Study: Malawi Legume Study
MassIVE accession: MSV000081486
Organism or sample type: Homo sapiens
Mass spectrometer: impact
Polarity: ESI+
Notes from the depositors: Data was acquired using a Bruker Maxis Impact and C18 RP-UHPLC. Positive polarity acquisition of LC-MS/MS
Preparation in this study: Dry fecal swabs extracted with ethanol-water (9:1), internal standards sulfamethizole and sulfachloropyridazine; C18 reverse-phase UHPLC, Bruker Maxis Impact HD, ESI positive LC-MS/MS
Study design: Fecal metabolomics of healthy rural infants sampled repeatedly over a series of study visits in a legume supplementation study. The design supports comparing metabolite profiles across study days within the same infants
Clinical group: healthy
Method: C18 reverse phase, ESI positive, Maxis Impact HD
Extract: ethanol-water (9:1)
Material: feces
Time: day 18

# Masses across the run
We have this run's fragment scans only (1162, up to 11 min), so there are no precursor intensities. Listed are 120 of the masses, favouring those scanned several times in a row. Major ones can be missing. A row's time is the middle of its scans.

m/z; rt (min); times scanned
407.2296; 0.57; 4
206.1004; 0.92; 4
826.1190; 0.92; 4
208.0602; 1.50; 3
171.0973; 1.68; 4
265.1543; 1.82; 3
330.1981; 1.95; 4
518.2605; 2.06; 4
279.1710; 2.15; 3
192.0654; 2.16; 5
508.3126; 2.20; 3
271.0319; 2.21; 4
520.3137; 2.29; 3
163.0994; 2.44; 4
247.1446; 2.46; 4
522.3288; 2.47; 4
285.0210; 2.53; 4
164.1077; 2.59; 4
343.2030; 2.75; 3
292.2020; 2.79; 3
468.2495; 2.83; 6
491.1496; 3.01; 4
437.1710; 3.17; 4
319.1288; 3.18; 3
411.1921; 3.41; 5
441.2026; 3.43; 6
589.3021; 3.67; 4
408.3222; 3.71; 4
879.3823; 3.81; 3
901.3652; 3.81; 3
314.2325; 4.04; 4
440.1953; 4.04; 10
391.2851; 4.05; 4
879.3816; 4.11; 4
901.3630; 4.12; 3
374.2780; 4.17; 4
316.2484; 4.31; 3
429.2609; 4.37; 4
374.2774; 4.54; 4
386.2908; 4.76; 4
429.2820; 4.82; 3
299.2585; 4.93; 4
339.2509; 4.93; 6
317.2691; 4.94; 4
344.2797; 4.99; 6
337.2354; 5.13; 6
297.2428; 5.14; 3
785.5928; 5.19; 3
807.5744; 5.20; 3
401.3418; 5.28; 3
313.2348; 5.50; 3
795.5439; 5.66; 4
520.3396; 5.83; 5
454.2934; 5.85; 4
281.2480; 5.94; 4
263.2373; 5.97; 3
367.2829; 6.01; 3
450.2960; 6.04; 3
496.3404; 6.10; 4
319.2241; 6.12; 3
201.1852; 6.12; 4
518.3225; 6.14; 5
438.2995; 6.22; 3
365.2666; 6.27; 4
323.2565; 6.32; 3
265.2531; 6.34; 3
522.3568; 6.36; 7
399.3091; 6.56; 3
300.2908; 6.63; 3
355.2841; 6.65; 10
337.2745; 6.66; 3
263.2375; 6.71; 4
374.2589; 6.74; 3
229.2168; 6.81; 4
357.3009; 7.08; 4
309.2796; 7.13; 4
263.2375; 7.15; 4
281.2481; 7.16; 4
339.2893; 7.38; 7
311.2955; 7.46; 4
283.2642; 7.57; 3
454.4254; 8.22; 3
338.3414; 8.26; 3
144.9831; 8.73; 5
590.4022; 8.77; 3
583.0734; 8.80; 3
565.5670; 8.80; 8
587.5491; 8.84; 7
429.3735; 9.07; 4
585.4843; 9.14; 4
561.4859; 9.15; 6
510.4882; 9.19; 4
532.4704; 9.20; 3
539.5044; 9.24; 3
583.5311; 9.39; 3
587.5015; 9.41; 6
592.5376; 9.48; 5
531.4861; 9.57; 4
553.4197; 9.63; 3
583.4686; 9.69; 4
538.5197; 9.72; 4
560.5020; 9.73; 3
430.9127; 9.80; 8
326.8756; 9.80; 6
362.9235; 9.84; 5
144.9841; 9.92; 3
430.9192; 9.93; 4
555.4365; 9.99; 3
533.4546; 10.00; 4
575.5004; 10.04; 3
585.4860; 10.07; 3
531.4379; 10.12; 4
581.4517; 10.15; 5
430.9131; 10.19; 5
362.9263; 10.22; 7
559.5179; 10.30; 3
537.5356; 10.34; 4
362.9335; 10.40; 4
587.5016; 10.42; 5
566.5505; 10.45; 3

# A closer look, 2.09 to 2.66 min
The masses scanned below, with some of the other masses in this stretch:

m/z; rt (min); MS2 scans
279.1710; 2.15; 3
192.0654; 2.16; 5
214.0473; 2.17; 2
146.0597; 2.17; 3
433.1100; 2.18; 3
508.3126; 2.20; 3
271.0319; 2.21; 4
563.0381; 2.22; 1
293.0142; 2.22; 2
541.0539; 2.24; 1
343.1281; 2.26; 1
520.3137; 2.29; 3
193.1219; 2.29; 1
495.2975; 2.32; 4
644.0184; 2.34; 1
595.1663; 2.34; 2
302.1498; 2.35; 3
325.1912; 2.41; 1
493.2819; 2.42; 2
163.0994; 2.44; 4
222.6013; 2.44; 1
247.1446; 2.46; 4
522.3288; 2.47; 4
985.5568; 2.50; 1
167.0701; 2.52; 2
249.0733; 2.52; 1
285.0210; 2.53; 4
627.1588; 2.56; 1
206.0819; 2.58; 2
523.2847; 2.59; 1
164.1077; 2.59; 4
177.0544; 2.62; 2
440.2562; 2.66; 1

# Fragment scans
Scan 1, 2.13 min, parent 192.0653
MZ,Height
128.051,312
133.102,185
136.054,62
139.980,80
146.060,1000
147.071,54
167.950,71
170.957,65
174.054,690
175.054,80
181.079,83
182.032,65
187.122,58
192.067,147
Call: [M+H]+ of C10H9NO3, probably (2-oxo-2,3-dihydro-1H-indol-3-yl)acetic acid, O=C(O)CC1C(O)=Nc2ccccc21. This scan alone may not settle the call. Confidence 0.73.
Possible structures for C10H9NO3 [M+H]+ (probability): 0.73 (2-oxo-2,3-dihydro-1H-indol-3-yl)acetic acid, O=C(O)CC1C(O)=Nc2ccccc21; 0.03 4-hydroxy-1,2-dihydroquinoline-2-carboxylic acid, O=C(O)C1C=C(O)c2ccccc2N1; 0.24 none of these
Peak assignments: 146.060 C9H8NO+; 174.054 C10H8NO2+; 192.067 precursor

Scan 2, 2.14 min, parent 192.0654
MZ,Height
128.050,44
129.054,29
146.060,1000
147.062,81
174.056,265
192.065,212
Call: [M+H]+ of C10H9NO3, probably (2-oxo-2,3-dihydro-1H-indol-3-yl)acetic acid, O=C(O)CC1C(O)=Nc2ccccc21. Confidence 0.78.
Possible structures for C10H9NO3 [M+H]+ (probability): 0.78 (2-oxo-2,3-dihydro-1H-indol-3-yl)acetic acid, O=C(O)CC1C(O)=Nc2ccccc21; 0.03 4-hydroxy-1,2-dihydroquinoline-2-carboxylic acid, O=C(O)C1C=C(O)c2ccccc2N1; 0.19 none of these
Peak assignments: 128.050 C9H6N+; 146.060 C9H8NO+; 174.056 C10H8NO2+; 192.065 precursor

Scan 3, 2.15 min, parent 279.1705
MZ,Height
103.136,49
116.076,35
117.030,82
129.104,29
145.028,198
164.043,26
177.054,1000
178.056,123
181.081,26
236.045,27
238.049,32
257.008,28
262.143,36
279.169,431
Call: C15H23N2O3+; most likely C15H22N2O3 as [M+H]+. No structure assigned. This scan alone may not settle the call. Confidence 0.91.
Possible structures for C15H22N2O3 [M+H]+ (probability): 0.35 Feruloylcadaverine, COc1cc(C=CC(=O)NCCCCCN)ccc1O; 0.04 COc1ccc(C=CC(=O)NCCCCCN)cc1O (in silico); 0.61 none of these
Peak assignments: 145.028 C9H5O2+; 177.054 C10H9O3+; 279.169 precursor

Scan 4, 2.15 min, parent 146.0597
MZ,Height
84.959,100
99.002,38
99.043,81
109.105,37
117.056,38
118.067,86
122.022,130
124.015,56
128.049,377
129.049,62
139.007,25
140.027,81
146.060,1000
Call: The ion is C9H8NO+. This scan alone may not settle the call.

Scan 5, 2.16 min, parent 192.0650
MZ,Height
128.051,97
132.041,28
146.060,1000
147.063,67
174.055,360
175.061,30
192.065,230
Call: [M+H]+ of C10H9NO3, probably (2-oxo-2,3-dihydro-1H-indol-3-yl)acetic acid, O=C(O)CC1C(O)=Nc2ccccc21. Confidence 0.78.
Possible structures for C10H9NO3 [M+H]+ (probability): 0.78 (2-oxo-2,3-dihydro-1H-indol-3-yl)acetic acid, O=C(O)CC1C(O)=Nc2ccccc21; 0.03 4-hydroxy-1,2-dihydroquinoline-2-carboxylic acid, O=C(O)C1C=C(O)c2ccccc2N1; 0.19 none of these
Peak assignments: 146.060 C9H8NO+; 174.055 C10H8NO2+; 192.065 precursor

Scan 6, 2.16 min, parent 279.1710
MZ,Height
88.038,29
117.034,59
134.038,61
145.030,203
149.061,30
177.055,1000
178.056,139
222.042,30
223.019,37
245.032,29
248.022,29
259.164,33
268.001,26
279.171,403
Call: C15H23N2O3+; most likely C15H22N2O3 as [M+H]+. No structure assigned. This scan alone may not settle the call. Confidence 0.91.
Possible structures for C15H22N2O3 [M+H]+ (probability): 0.35 Feruloylcadaverine, COc1cc(C=CC(=O)NCCCCCN)ccc1O; 0.04 COc1ccc(C=CC(=O)NCCCCCN)cc1O (in silico); 0.61 none of these
Peak assignments: 117.034 C8H5O+; 177.055 C10H9O3+; 279.171 precursor

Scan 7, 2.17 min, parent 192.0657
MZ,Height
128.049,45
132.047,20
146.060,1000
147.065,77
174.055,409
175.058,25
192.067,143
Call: [M+H]+ of C10H9NO3, probably (2-oxo-2,3-dihydro-1H-indol-3-yl)acetic acid, O=C(O)CC1C(O)=Nc2ccccc21. Confidence 0.78. Likely class: Indoles and derivatives.
Possible structures for C10H9NO3 [M+H]+ (probability): 0.78 (2-oxo-2,3-dihydro-1H-indol-3-yl)acetic acid, O=C(O)CC1C(O)=Nc2ccccc21; 0.03 4-hydroxy-1,2-dihydroquinoline-2-carboxylic acid, O=C(O)C1C=C(O)c2ccccc2N1; 0.19 none of these
Peak assignments: 128.049 C9H6N+; 146.060 C9H8NO+; 174.055 C10H8NO2+; 192.067 precursor

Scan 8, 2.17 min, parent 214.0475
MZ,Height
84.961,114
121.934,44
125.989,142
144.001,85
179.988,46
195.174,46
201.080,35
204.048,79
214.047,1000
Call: Appears at about the same time as scan 1, and together they fit one molecule, C10H9NO3, as [M+H]+ there and [M+Na]+ here. So this ion is probably C10H9NNaO3+.

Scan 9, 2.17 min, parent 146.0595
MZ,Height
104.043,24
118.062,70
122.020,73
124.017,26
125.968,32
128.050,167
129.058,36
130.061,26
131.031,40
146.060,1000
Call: The ion is C9H8NO+. This scan alone may not settle the call.

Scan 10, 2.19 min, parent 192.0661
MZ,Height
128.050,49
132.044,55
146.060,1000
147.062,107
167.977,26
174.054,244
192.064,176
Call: [M+H]+ of C10H9NO3, probably (2-oxo-2,3-dihydro-1H-indol-3-yl)acetic acid, O=C(O)CC1C(O)=Nc2ccccc21. Confidence 0.78. Likely class: Indoles and derivatives.
Possible structures for C10H9NO3 [M+H]+ (probability): 0.78 (2-oxo-2,3-dihydro-1H-indol-3-yl)acetic acid, O=C(O)CC1C(O)=Nc2ccccc21; 0.03 4-hydroxy-1,2-dihydroquinoline-2-carboxylic acid, O=C(O)C1C=C(O)c2ccccc2N1; 0.19 none of these
Peak assignments: 128.050 C9H6N+; 132.044 C8H6NO+ (*C1C(O)=Nc2ccccc21); 146.060 C9H8NO+; 174.054 C10H8NO2+; 192.064 precursor

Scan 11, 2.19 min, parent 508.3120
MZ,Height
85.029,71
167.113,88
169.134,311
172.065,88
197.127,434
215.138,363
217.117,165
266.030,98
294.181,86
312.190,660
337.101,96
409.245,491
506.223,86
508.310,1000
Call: Best ion formula, uncertain: C25H42N5O6+. Confidence 0.53.
Possible structures for C25H41N5O6 [M+H]+ (probability): 0.11 CC(C)C(NC(=O)C1CCCN1C(=O)C1CCCN1C(=O)C(NC(=O)C1CCCN1)C(C)C)C(=O)O (in silico); 0.89 none of these
Peak assignments: 85.029 C4H5O2+; 167.113 C4H15N4O3+; 169.134 C9H17N2O+; 197.127 C8H15N5O+•; 294.181 C15H24N3O3+; 312.190 C15H26N3O4+; 409.245 C20H33N4O5+

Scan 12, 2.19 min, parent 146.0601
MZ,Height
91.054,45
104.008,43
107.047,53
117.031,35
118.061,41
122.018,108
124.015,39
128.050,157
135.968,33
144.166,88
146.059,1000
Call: The ion is C9H8NO+. Possibly formed in the source.

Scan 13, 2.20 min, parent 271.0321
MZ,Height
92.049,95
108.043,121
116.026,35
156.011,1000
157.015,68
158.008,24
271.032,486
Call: Neutral formula C9H10N4O2S2 ([M+H]+); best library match sulfamethizole, SMILES c1cc(N)ccc1S(=O)(=O)Nc1nnc(C)s1.
Peak assignments: 92.049 C6H6N+ (*c1ccc(N)cc1); 156.011 C6H6NO2S+ (*S(=O)(=O)c1ccc(N)cc1); 271.032 precursor

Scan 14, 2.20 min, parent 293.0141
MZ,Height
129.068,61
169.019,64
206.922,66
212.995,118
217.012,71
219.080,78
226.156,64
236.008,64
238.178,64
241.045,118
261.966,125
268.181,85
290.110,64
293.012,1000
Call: Comes out with scan 13, and the two masses fit one molecule, C9H10N4O2S2, as [M+H]+ there and [M+Na]+ here. That would make the ion C9H10N4NaO2S2+.

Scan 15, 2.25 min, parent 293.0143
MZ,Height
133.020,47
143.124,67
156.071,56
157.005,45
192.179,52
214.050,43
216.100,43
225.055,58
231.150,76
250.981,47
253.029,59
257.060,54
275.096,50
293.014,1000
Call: Comes out with scan 13, and the two masses fit one molecule, C9H10N4O2S2, as [M+H]+ there and [M+Na]+ here. That would make the ion C9H10N4NaO2S2+.

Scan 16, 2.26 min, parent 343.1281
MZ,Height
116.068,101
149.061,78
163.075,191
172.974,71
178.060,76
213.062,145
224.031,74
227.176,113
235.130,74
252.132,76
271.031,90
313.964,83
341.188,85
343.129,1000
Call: Best ion formula, uncertain: C18H19N2O5+. This scan alone may not settle the call.

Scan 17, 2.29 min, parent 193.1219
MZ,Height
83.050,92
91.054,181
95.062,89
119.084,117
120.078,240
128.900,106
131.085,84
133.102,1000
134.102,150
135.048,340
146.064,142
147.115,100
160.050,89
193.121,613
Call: The ion is C12H17O2+.

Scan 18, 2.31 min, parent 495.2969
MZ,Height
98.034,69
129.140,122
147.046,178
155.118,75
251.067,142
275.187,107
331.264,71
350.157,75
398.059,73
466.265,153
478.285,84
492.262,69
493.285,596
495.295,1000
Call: The ion is C28H39N4O4+. This scan alone may not settle the call.

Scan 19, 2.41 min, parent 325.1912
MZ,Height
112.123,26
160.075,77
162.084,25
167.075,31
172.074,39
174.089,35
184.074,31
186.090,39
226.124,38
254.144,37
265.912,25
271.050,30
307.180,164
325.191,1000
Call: The ion is C20H25N2O2+.

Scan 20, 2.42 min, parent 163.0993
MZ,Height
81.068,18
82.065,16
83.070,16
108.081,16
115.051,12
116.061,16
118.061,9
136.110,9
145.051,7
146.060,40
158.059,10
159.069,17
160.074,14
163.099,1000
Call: By mass alone: 108.081 C7H10N+, 82.065 C5H8N+.

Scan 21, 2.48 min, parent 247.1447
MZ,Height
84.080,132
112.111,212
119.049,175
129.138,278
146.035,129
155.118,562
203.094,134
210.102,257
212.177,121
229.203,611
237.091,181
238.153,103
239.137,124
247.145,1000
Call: Best ion formula, uncertain: C14H19N2O2+. This scan alone may not settle the call.

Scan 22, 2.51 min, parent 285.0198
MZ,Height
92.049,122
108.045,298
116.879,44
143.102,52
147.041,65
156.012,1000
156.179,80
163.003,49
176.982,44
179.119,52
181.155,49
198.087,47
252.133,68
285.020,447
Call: Tentatively Sulfachloropyridazine, Nc1ccc(S(=O)(=O)Nc2ccc(Cl)nn2)cc1 (C10H9ClN4O2S, [M+H]+). Confidence 0.56.
Possible structures for C10H9ClN4O2S [M+H]+ (probability): 0.56 Sulfachloropyridazine, Nc1ccc(S(=O)(=O)Nc2ccc(Cl)nn2)cc1; 0.27 Sulfaclozine, Nc1ccc(S(=O)(=O)Nc2cncc(Cl)n2)cc1; 0.17 none of these
Peak assignments: 92.049 C6H6N+; 156.012 C6H6NO2S+; 285.020 precursor

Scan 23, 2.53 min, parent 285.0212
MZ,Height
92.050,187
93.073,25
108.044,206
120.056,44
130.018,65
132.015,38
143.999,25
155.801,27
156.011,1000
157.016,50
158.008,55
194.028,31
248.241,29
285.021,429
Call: [M+H]+ of C10H9ClN4O2S, probably Sulfachloropyridazine, Nc1ccc(S(=O)(=O)Nc2ccc(Cl)nn2)cc1. Confidence 0.87.
Possible structures for C10H9ClN4O2S [M+H]+ (probability): 0.87 Sulfachloropyridazine, Nc1ccc(S(=O)(=O)Nc2ccc(Cl)nn2)cc1; 0.04 Sulfaclozine, Nc1ccc(S(=O)(=O)Nc2cncc(Cl)n2)cc1; 0.09 none of these
Peak assignments: 92.050 C6H6N+ (*c1ccc(N)cc1); 108.044 C6H6NO+; 120.056 C6H6N3+; 156.011 C6H6NO2S+ (*S(=O)(=O)c1ccc(N)cc1); 285.021 precursor

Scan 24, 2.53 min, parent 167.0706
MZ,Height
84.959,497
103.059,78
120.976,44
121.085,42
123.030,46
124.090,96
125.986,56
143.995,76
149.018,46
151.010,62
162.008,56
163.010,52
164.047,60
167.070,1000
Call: The ion is C9H11O3+. This scan alone may not settle the call.

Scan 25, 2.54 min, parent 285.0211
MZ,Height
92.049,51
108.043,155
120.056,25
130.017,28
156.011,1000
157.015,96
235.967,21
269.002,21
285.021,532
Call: [M+H]+ of C10H9ClN4O2S, probably Sulfachloropyridazine, Nc1ccc(S(=O)(=O)Nc2ccc(Cl)nn2)cc1. Confidence 0.89.
Possible structures for C10H9ClN4O2S [M+H]+ (probability): 0.89 Sulfachloropyridazine, Nc1ccc(S(=O)(=O)Nc2ccc(Cl)nn2)cc1; 0.04 Sulfaclozine, Nc1ccc(S(=O)(=O)Nc2cncc(Cl)n2)cc1; 0.07 none of these
Peak assignments: 92.049 C6H6N+ (*c1ccc(N)cc1); 108.043 C6H6NO+; 156.011 C6H6NO2S+ (*S(=O)(=O)c1ccc(N)cc1); 285.021 precursor

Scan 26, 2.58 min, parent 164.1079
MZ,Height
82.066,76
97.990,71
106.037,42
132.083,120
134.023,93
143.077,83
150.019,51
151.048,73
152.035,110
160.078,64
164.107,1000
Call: Best ion formula, uncertain: C10H14NO+. This scan alone may not settle the call.

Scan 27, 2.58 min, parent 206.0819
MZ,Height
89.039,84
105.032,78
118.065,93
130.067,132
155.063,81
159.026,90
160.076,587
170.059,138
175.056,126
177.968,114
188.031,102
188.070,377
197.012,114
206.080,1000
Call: C11H12NO3+; most likely C11H11NO3 as [M+H]+. No structure assigned. Confidence 0.88.
Possible structures for C11H11NO3 [M+H]+ (probability): 0.33 Indolelactic acid, O=C(O)C(O)Cc1c[nH]c2ccccc12; 0.04 2-hydroxy-3-(1H-indol-2-yl)propanoic acid, O=C(O)C(O)Cc1cc2ccccc2[nH]1; 0.63 none of these
Peak assignments: 89.039 C7H5+; 118.065 C8H8N+; 160.076 C10H10NO+; 170.059 C11H8NO+; 188.070 C11H10NO2+; 206.080 precursor

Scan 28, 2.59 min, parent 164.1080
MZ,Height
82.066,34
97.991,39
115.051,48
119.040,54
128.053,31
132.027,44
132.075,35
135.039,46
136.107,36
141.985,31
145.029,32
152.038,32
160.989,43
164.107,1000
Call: Best ion formula, uncertain: C10H14NO+. This scan alone may not settle the call.

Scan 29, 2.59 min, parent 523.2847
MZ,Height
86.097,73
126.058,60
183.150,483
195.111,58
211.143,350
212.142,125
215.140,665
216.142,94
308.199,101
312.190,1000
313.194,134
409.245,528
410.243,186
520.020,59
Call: By mass alone: 86.097 C5H12N+. Candidate ion formulas, none certain: C27H43N2O6S+, score 0.08.

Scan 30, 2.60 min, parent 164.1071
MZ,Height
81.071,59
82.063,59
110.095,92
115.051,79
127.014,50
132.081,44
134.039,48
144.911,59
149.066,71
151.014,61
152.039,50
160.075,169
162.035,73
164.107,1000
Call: Best ion formula, uncertain: C10H14NO+.

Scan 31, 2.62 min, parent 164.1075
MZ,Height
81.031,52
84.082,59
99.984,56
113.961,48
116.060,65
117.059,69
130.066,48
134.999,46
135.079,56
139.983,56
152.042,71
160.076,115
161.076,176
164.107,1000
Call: Best ion formula, uncertain: C10H14NO+. This scan alone may not settle the call.

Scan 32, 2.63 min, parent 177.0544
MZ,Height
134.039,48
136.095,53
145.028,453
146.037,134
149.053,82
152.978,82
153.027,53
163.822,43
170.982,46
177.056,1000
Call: C10H9O3+; most likely C10H8O3 as [M+H]+. No structure assigned.

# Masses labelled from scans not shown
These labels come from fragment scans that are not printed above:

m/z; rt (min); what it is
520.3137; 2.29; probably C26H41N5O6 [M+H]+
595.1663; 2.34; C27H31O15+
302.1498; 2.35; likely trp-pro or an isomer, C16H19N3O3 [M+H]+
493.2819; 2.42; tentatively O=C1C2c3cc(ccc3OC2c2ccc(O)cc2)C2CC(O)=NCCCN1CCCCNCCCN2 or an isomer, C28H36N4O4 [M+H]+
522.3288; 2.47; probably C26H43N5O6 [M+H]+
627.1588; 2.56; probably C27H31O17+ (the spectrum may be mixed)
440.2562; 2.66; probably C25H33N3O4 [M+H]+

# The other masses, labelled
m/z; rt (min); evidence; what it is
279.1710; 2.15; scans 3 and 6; probably C15H22N2O3 [M+H]+
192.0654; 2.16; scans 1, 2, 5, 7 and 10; likely (2-oxo-2,3-dihydro-1H-indol-3-yl)acetic acid, C10H9NO3 [M+H]+
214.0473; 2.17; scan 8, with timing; probably [M+Na]+ of the molecule that gives 192.0654 (likely (2-oxo-2,3-dihydro-1H-indol-3-yl)acetic acid)
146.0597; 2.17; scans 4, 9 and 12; probably C9H8NO+
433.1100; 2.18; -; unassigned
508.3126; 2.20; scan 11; tentatively C25H42N5O6+
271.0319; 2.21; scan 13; putatively sulfamethizole, C9H10N4O2S2 [M+H]+, often an added standard
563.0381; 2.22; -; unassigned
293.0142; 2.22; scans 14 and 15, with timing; probably [M+Na]+ of the molecule that gives 271.0319 (putatively sulfamethizole), often an added standard
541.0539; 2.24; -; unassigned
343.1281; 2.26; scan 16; tentatively C18H19N2O5+
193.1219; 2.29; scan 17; probably C12H17O2+
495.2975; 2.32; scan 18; probably C28H39N4O4+
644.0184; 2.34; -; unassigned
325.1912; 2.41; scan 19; probably C20H25N2O2+
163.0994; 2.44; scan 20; unassigned
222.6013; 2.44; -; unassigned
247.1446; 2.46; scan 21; tentatively C14H19N2O2+
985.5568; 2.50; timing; probably [2M+H]+ of the molecule that gives 493.2819 (C28H36N4O4)
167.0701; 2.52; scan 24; probably C9H11O3+
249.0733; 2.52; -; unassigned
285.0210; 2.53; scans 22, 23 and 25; likely Sulfachloropyridazine, C10H9ClN4O2S [M+H]+, often an added standard
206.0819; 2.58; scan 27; probably C11H11NO3 [M+H]+
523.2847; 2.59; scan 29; unassigned
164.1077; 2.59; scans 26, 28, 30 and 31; tentatively C10H14NO+
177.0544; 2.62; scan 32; probably C10H8O3 [M+H]+

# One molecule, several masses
- At 2.16 min, 2 masses probably come from one molecule, likely (2-oxo-2,3-dihydro-1H-indol-3-yl)acetic acid (C10H9NO3): 192.0654 [M+H]+ and 214.0473 [M+Na]+.
- At 2.21 min, 2 masses probably come from one molecule, putatively sulfamethizole (C9H10N4O2S2), often an added standard: 271.0319 [M+H]+ and 293.0142 [M+Na]+.
- At 2.42 min, 2 masses probably come from one molecule, tentatively O=C1C2c3cc(ccc3OC2c2ccc(O)cc2)C2CC(O)=NCCCN1CCCCNCCCN2 or an isomer (C28H36N4O4): 493.2819 [M+H]+ and 985.5568 [2M+H]+.